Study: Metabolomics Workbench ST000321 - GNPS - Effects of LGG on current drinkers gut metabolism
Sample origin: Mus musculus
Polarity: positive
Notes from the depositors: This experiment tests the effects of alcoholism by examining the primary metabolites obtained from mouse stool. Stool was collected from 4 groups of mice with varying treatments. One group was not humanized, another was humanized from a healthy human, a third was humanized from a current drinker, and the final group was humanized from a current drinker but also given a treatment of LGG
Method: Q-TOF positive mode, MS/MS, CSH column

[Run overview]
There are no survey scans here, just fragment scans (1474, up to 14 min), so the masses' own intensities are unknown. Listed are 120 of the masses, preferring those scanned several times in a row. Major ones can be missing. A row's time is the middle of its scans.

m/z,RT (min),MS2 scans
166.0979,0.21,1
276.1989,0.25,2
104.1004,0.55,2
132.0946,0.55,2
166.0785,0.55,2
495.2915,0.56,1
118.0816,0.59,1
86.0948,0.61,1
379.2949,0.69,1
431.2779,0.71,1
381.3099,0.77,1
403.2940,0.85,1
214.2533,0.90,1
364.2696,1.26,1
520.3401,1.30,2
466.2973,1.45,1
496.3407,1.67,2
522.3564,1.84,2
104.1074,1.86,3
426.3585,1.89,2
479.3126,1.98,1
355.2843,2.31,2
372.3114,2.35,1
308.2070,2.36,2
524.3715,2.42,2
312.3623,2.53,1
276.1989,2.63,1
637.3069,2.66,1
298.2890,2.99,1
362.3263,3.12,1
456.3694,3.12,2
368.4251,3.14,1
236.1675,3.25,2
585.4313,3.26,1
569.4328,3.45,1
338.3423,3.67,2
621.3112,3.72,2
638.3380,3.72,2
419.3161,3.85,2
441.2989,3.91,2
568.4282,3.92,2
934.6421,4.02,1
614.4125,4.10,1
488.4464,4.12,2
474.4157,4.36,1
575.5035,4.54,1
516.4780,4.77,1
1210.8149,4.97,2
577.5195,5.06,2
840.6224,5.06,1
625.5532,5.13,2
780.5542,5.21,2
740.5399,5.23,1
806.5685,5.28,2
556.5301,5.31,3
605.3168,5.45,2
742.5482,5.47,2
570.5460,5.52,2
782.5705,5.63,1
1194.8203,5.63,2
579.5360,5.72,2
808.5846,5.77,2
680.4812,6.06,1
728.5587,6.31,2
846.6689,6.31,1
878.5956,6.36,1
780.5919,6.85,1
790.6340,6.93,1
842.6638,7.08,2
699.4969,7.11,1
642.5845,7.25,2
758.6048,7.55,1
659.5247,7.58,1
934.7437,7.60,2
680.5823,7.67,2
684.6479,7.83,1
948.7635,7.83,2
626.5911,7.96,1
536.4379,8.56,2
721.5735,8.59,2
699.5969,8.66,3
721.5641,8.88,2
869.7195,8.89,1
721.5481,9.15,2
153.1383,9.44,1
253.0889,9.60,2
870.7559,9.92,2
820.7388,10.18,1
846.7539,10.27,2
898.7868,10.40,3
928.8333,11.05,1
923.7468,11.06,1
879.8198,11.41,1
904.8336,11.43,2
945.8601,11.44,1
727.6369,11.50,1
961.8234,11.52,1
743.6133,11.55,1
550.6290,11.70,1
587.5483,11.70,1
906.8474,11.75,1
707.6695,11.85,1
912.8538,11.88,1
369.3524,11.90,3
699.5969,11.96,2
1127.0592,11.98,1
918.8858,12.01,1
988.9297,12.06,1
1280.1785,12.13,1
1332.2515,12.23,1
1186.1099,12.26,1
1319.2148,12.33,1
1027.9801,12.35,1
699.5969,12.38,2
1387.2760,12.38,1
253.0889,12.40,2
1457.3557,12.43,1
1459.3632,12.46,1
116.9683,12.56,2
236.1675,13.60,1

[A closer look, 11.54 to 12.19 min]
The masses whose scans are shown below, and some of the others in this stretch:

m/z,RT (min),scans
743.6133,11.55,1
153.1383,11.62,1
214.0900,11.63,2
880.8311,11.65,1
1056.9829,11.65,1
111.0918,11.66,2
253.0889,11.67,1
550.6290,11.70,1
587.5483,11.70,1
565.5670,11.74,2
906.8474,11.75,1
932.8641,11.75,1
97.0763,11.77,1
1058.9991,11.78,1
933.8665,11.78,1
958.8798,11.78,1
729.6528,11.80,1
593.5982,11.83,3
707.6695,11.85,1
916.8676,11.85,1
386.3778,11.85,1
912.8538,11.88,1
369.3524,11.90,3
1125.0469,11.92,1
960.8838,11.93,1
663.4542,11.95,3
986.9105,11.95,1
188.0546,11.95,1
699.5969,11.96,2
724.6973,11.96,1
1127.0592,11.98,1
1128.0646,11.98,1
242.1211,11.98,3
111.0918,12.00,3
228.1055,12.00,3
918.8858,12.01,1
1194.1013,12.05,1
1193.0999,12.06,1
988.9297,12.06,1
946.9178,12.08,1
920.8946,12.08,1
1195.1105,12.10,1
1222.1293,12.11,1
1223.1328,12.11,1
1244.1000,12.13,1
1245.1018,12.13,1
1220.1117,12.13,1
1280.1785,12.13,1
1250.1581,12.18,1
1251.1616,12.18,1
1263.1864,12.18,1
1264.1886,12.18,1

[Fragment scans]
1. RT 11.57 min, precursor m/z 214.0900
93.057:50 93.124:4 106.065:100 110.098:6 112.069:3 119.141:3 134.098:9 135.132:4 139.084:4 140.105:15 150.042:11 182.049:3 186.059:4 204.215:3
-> Likely formula C10H15NO2S ([M+H]+, ion C10H16NO2S+).
Peak assignments: 93.057 = C6H7N+• | 106.065 = C7H8N+

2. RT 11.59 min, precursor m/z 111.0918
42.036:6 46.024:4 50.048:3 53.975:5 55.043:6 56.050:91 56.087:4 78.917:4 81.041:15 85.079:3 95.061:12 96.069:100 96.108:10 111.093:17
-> The ion is C6H11N2+.
Peak assignments: 56.050 = C3H6N+ | 95.061 = C5H7N2+ | 111.093 = C6H11N2+ precursor

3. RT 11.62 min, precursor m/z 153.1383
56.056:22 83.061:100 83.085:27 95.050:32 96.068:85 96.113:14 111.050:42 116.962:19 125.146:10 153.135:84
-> Small ions: 83.085 C6H11+, 83.061 C4H7N2+.

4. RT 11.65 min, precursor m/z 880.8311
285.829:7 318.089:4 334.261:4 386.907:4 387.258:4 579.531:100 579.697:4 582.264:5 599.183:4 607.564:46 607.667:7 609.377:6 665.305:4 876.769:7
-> Lipid: TG 52:0 (C55H106O6, [M+NH4]+).
Peak assignments: 579.531 = C37H71O4+ | 607.564 = C39H75O4+

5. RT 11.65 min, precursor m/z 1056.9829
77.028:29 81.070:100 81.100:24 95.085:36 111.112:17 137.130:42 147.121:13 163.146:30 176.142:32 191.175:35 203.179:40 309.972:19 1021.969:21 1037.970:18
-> Small ions: 95.085 C7H11+, 81.070 C6H9+.

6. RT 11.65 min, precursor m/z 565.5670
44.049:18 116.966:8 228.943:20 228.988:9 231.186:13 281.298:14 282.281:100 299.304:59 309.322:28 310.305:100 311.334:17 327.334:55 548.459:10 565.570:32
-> Ion formula probably C36H73N2O2+. The call may need more than this one scan.

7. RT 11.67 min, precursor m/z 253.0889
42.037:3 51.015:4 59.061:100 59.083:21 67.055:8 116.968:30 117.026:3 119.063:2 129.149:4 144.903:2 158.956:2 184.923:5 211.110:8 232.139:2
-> Small ions: 67.055 C5H7+.

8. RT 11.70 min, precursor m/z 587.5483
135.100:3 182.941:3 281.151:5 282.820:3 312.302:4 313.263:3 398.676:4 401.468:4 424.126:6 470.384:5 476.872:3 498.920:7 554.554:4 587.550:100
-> The ion is C36H72N2NaO2+. This ion alone may not settle the call.

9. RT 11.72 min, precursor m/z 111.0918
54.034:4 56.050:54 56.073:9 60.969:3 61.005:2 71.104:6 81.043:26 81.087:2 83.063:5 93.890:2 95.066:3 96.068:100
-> The ion is C6H11N2+.
Peak assignments: 54.034 = C3H4N+ | 56.050 = C3H6N+

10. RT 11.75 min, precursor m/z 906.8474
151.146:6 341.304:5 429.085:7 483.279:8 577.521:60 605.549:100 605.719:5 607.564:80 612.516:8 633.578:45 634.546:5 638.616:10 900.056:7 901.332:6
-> triacylglycerol; TG 54:1; C57H108O6; [M+NH4]+. Sum composition; the individual chains are not resolved.
Peak assignments: 341.304 = C21H41O3+ | 577.521 = C37H69O4+ | 605.549 = C39H73O4+ | 607.564 = C39H75O4+ | 612.516 = C36H70NO6+ | 633.578 = C41H77O4+

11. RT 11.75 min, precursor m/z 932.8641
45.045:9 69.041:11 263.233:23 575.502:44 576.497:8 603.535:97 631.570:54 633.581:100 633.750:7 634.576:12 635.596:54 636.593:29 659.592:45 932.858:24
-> The ion is C59H114NO6+.
Peak assignments: 575.502 = C37H67O4+ | 576.497 = C36H66NO4+ | 603.535 = C39H71O4+ | 633.581 = C41H77O4+ | 634.576 = C40H76NO4+ | 635.596 = C41H79O4+ | 636.593 = C40H78NO4+ | 932.858 = C59H114NO6+ precursor

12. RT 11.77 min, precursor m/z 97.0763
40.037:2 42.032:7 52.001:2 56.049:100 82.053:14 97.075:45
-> The ion is C5H9N2+.
Peak assignments: 56.049 = C3H6N+ | 97.075 = C5H9N2+ precursor

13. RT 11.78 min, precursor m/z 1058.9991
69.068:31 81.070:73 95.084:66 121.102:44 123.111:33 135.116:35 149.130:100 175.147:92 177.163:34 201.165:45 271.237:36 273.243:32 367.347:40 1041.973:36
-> Small ions: 135.116 C10H15+, 81.070 C6H9+.

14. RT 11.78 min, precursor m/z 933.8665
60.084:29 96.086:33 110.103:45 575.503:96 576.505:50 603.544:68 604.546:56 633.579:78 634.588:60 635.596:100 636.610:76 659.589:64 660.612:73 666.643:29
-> Ion formula probably C59H114NO6+. The selected precursor is its M+1 isotope peak.

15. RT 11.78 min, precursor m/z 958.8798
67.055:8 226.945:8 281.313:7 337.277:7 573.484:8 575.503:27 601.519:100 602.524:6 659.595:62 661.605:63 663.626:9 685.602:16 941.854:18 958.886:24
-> Level 3: TG 58:3 | C61H112O6 | [M+NH4]+.
Peak assignments: 67.055 = C5H7+ | 573.484 = C37H65O4+ | 575.503 = C37H67O4+ | 601.519 = C39H69O4+ | 659.595 = C43H79O4+ | 663.626 = C43H83O4+ | 941.854 = C61H113O6+ | 958.886 = C61H116NO6+ precursor

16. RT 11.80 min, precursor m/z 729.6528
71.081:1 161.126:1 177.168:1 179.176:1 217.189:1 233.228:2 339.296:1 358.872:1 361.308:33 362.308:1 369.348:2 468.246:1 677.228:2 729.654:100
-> Tentatively the lipid CE 22:1 (C49H86O2, [M+Na]+). This ion alone may not settle the call.

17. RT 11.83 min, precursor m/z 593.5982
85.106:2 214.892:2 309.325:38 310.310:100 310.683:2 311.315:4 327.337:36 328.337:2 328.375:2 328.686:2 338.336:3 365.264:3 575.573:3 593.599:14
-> Tentatively CCCCCCCCCCCCCCCCCC(=O)NCCNC(=O)CCCCCCCCCCCCCCCCC or a related isomer (C38H76N2O2, [M+H]+). Likely class: Fatty Acyls. This scan alone may not settle the call.
Peak assignments: 309.325 = C20H41N2+ | 310.310 = C20H40NO+ | 327.337 = C20H43N2O+ | 593.599 = C38H77N2O2+ precursor

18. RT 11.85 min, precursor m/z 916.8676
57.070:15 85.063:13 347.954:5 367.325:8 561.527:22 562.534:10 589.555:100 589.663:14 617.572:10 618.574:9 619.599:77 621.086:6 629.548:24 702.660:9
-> Ion formula probably C59H114NO5+.
Peak assignments: 57.070 = C4H9+ | 589.555 = C39H73O3+ | 589.663 = C42H85+ | 617.572 = C40H75NO3+• | 619.599 = C41H79O3+

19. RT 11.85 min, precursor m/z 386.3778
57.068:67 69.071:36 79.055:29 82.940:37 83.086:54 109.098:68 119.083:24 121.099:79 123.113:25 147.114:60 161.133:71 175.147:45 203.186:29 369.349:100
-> The ion is C27H48N+. Some main peaks are unassigned, so the spectrum may be mixed.

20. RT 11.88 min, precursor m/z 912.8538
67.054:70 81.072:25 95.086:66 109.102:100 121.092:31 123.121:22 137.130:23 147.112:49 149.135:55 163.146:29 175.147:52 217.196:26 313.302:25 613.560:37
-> Ion formula probably C63H110NO2+. Some main peaks are unassigned, so the spectrum may be mixed.

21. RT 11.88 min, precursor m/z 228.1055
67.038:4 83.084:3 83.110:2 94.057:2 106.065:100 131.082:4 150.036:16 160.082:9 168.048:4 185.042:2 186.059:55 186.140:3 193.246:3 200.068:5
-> Formula candidates: C11H18NO2S+ 0.63. Top candidate: [M+H]+ of C11H17NO2S. If C11H18NO2S+: fragment formulas: 186.059 C8H12NO2S+, 168.048 C8H10NOS+, 150.036 C8H8NS+, 106.065 C7H8N+. Precursor loses C3H6 to 186.059.

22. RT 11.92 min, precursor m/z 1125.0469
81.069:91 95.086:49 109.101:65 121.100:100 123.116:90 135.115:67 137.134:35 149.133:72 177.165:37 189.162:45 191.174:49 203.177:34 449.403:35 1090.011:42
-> Small ions: 149.133 C11H17+, 121.100 C9H13+, 109.101 C8H13+, 95.086 C7H11+.

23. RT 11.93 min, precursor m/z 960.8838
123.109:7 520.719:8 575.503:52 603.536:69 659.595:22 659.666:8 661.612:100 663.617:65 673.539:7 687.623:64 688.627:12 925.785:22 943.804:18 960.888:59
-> Ion formula probably C61H116NO6+. The selected precursor is its M+2 isotope peak.

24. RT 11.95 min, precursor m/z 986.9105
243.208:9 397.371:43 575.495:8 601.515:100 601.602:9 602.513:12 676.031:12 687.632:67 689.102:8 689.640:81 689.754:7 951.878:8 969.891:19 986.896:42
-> [M+NH4]+ of TG 60:3, C63H116O6 (rule-based lipid annotation).
Peak assignments: 602.513 = C38H68NO4+ | 689.640 = C45H85O4+ | 689.754 = C48H97O+

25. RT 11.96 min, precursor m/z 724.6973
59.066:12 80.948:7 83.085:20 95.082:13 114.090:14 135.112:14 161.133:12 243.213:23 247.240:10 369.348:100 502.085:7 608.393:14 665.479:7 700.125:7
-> The ion is C49H90NO2+. Some main peaks are unassigned, so the spectrum may be mixed.

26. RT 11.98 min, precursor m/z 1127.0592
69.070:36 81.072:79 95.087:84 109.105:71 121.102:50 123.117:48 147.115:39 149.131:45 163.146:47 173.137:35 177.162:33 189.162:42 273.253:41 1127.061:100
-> Small ions: 123.117 C9H15+, 121.102 C9H13+, 69.070 C5H9+.

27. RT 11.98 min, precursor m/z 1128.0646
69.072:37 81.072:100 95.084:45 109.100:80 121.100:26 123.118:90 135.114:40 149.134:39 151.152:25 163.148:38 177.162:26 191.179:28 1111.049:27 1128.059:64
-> Small ions: 163.148 C12H19+, 121.100 C9H13+.

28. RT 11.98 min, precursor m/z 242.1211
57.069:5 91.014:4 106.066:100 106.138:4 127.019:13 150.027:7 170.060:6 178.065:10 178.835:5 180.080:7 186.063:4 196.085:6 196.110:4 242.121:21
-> Ion formula probably C12H20NO2S+. This scan alone may not settle the call.

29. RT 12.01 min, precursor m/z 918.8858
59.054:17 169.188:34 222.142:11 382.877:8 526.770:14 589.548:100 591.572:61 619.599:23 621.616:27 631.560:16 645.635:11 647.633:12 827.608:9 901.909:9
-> The ion is C59H116NO5+.

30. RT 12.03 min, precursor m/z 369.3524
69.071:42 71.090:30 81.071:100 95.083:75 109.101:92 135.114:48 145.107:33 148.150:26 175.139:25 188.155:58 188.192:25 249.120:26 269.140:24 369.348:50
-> Small ions: 109.101 C8H13+.

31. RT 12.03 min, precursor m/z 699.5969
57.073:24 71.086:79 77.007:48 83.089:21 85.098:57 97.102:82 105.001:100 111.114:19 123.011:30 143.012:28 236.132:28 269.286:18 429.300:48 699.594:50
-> Ion formula probably C42H83O5S+. This scan alone may not settle the call.

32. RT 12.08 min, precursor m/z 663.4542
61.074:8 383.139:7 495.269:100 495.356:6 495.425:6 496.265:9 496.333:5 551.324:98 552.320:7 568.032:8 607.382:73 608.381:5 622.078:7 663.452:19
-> The ion is C42H64O4P+. This scan alone may not settle the call.

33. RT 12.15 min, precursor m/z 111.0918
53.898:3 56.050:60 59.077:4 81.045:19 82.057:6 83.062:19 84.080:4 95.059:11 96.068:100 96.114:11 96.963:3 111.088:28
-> The ion is C6H11N2+. Likely class: Azoles.
Peak assignments: 56.050 = C3H6N+ | 81.045 = C4H5N2+ | 84.080 = C5H10N+

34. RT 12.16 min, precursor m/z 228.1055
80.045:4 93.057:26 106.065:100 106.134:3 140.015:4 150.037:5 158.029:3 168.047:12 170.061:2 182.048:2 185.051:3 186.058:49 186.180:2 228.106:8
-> Likely formula C11H17NO2S ([M+H]+, ion C11H18NO2S+).
Peak assignments: 93.057 = C6H7N+• | 106.065 = C7H8N+ | 150.037 = C8H8NS+ | 168.047 = C8H10NOS+ | 186.058 = C8H12NO2S+ | 228.106 = C11H18NO2S+ precursor
Candidates for C11H17NO2S [M+H]+, with the chance of each: N-(2-propan-2-ylsulfonylethyl)aniline, CC(C)S(=O)(=O)CCNc1ccccc1 (0.18) | none of these (0.82)

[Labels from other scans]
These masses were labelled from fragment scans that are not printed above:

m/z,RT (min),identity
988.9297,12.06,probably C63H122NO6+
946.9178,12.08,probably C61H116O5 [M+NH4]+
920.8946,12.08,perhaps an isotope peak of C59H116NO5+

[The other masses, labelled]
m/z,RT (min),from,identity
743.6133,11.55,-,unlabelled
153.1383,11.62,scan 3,unlabelled
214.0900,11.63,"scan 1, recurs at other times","probably C10H15NO2S [M+H]+ (perhaps background, or a peak's tail)"
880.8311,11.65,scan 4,"TG 52:0, C55H106O6 [M+NH4]+"
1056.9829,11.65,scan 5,unlabelled
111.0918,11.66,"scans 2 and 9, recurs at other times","C6H11N2+ (perhaps background, or a peak's tail)"
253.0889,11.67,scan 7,unlabelled
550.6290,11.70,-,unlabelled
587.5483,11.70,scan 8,probably C36H72N2NaO2+
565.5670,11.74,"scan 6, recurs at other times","tentatively C36H73N2O2+ (perhaps background, or a peak's tail)"
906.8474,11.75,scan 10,"TG 54:1, C57H108O6 [M+NH4]+"
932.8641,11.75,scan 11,C59H114NO6+
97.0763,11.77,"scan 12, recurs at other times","C5H9N2+ (perhaps background, or a peak's tail)"
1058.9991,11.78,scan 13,unlabelled
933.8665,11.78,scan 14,perhaps an isotope peak of C59H114NO6+
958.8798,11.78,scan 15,"TG 58:3, C61H112O6 [M+NH4]+"
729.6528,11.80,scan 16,"tentatively CE 22:1, C49H86O2 [M+Na]+"
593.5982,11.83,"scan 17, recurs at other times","tentatively CCCCCCCCCCCCCCCCCC(=O)NCCNC(=O)CCCCCCCCCCCCCCCCC or an isomer, C38H76N2O2 [M+H]+, usually a lab contaminant (perhaps background, or a peak's tail)"
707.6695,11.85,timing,probably [M+H]+ of the molecule that gives 729.6528 (tentatively CE 22:1)
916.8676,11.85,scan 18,tentatively C59H114NO5+
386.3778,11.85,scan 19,probably C27H48N+ (the spectrum may be mixed)
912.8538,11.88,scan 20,tentatively C63H110NO2+ (the spectrum may be mixed)
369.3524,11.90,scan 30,unlabelled
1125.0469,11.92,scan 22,unlabelled
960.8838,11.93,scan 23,perhaps an isotope peak of C61H116NO6+
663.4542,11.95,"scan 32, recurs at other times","probably C42H64O4P+ (perhaps background, or a peak's tail)"
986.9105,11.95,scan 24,"TG 60:3, C63H116O6 [M+NH4]+"
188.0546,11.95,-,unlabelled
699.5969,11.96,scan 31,tentatively C42H83O5S+
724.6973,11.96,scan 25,probably C49H90NO2+ (the spectrum may be mixed)
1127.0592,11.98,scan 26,unlabelled
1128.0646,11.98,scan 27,unlabelled
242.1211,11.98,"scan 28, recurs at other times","tentatively C12H20NO2S+ (perhaps background, or a peak's tail)"
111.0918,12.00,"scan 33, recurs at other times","C6H11N2+ (perhaps background, or a peak's tail)"
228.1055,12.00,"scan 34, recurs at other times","probably C11H17NO2S [M+H]+ (perhaps background, or a peak's tail)"
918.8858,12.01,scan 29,probably C59H116NO5+
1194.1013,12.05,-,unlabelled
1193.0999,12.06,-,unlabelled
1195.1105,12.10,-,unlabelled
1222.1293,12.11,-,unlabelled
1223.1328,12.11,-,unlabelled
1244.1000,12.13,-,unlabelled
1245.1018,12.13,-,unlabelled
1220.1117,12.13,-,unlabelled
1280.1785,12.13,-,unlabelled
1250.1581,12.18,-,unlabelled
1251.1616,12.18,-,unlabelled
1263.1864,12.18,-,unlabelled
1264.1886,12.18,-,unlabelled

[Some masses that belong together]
- At 11.80 min, 2 masses probably come from one molecule, tentatively CE 22:1 (C49H86O2): 729.6528 [M+Na]+ and 707.6695 [M+H]+.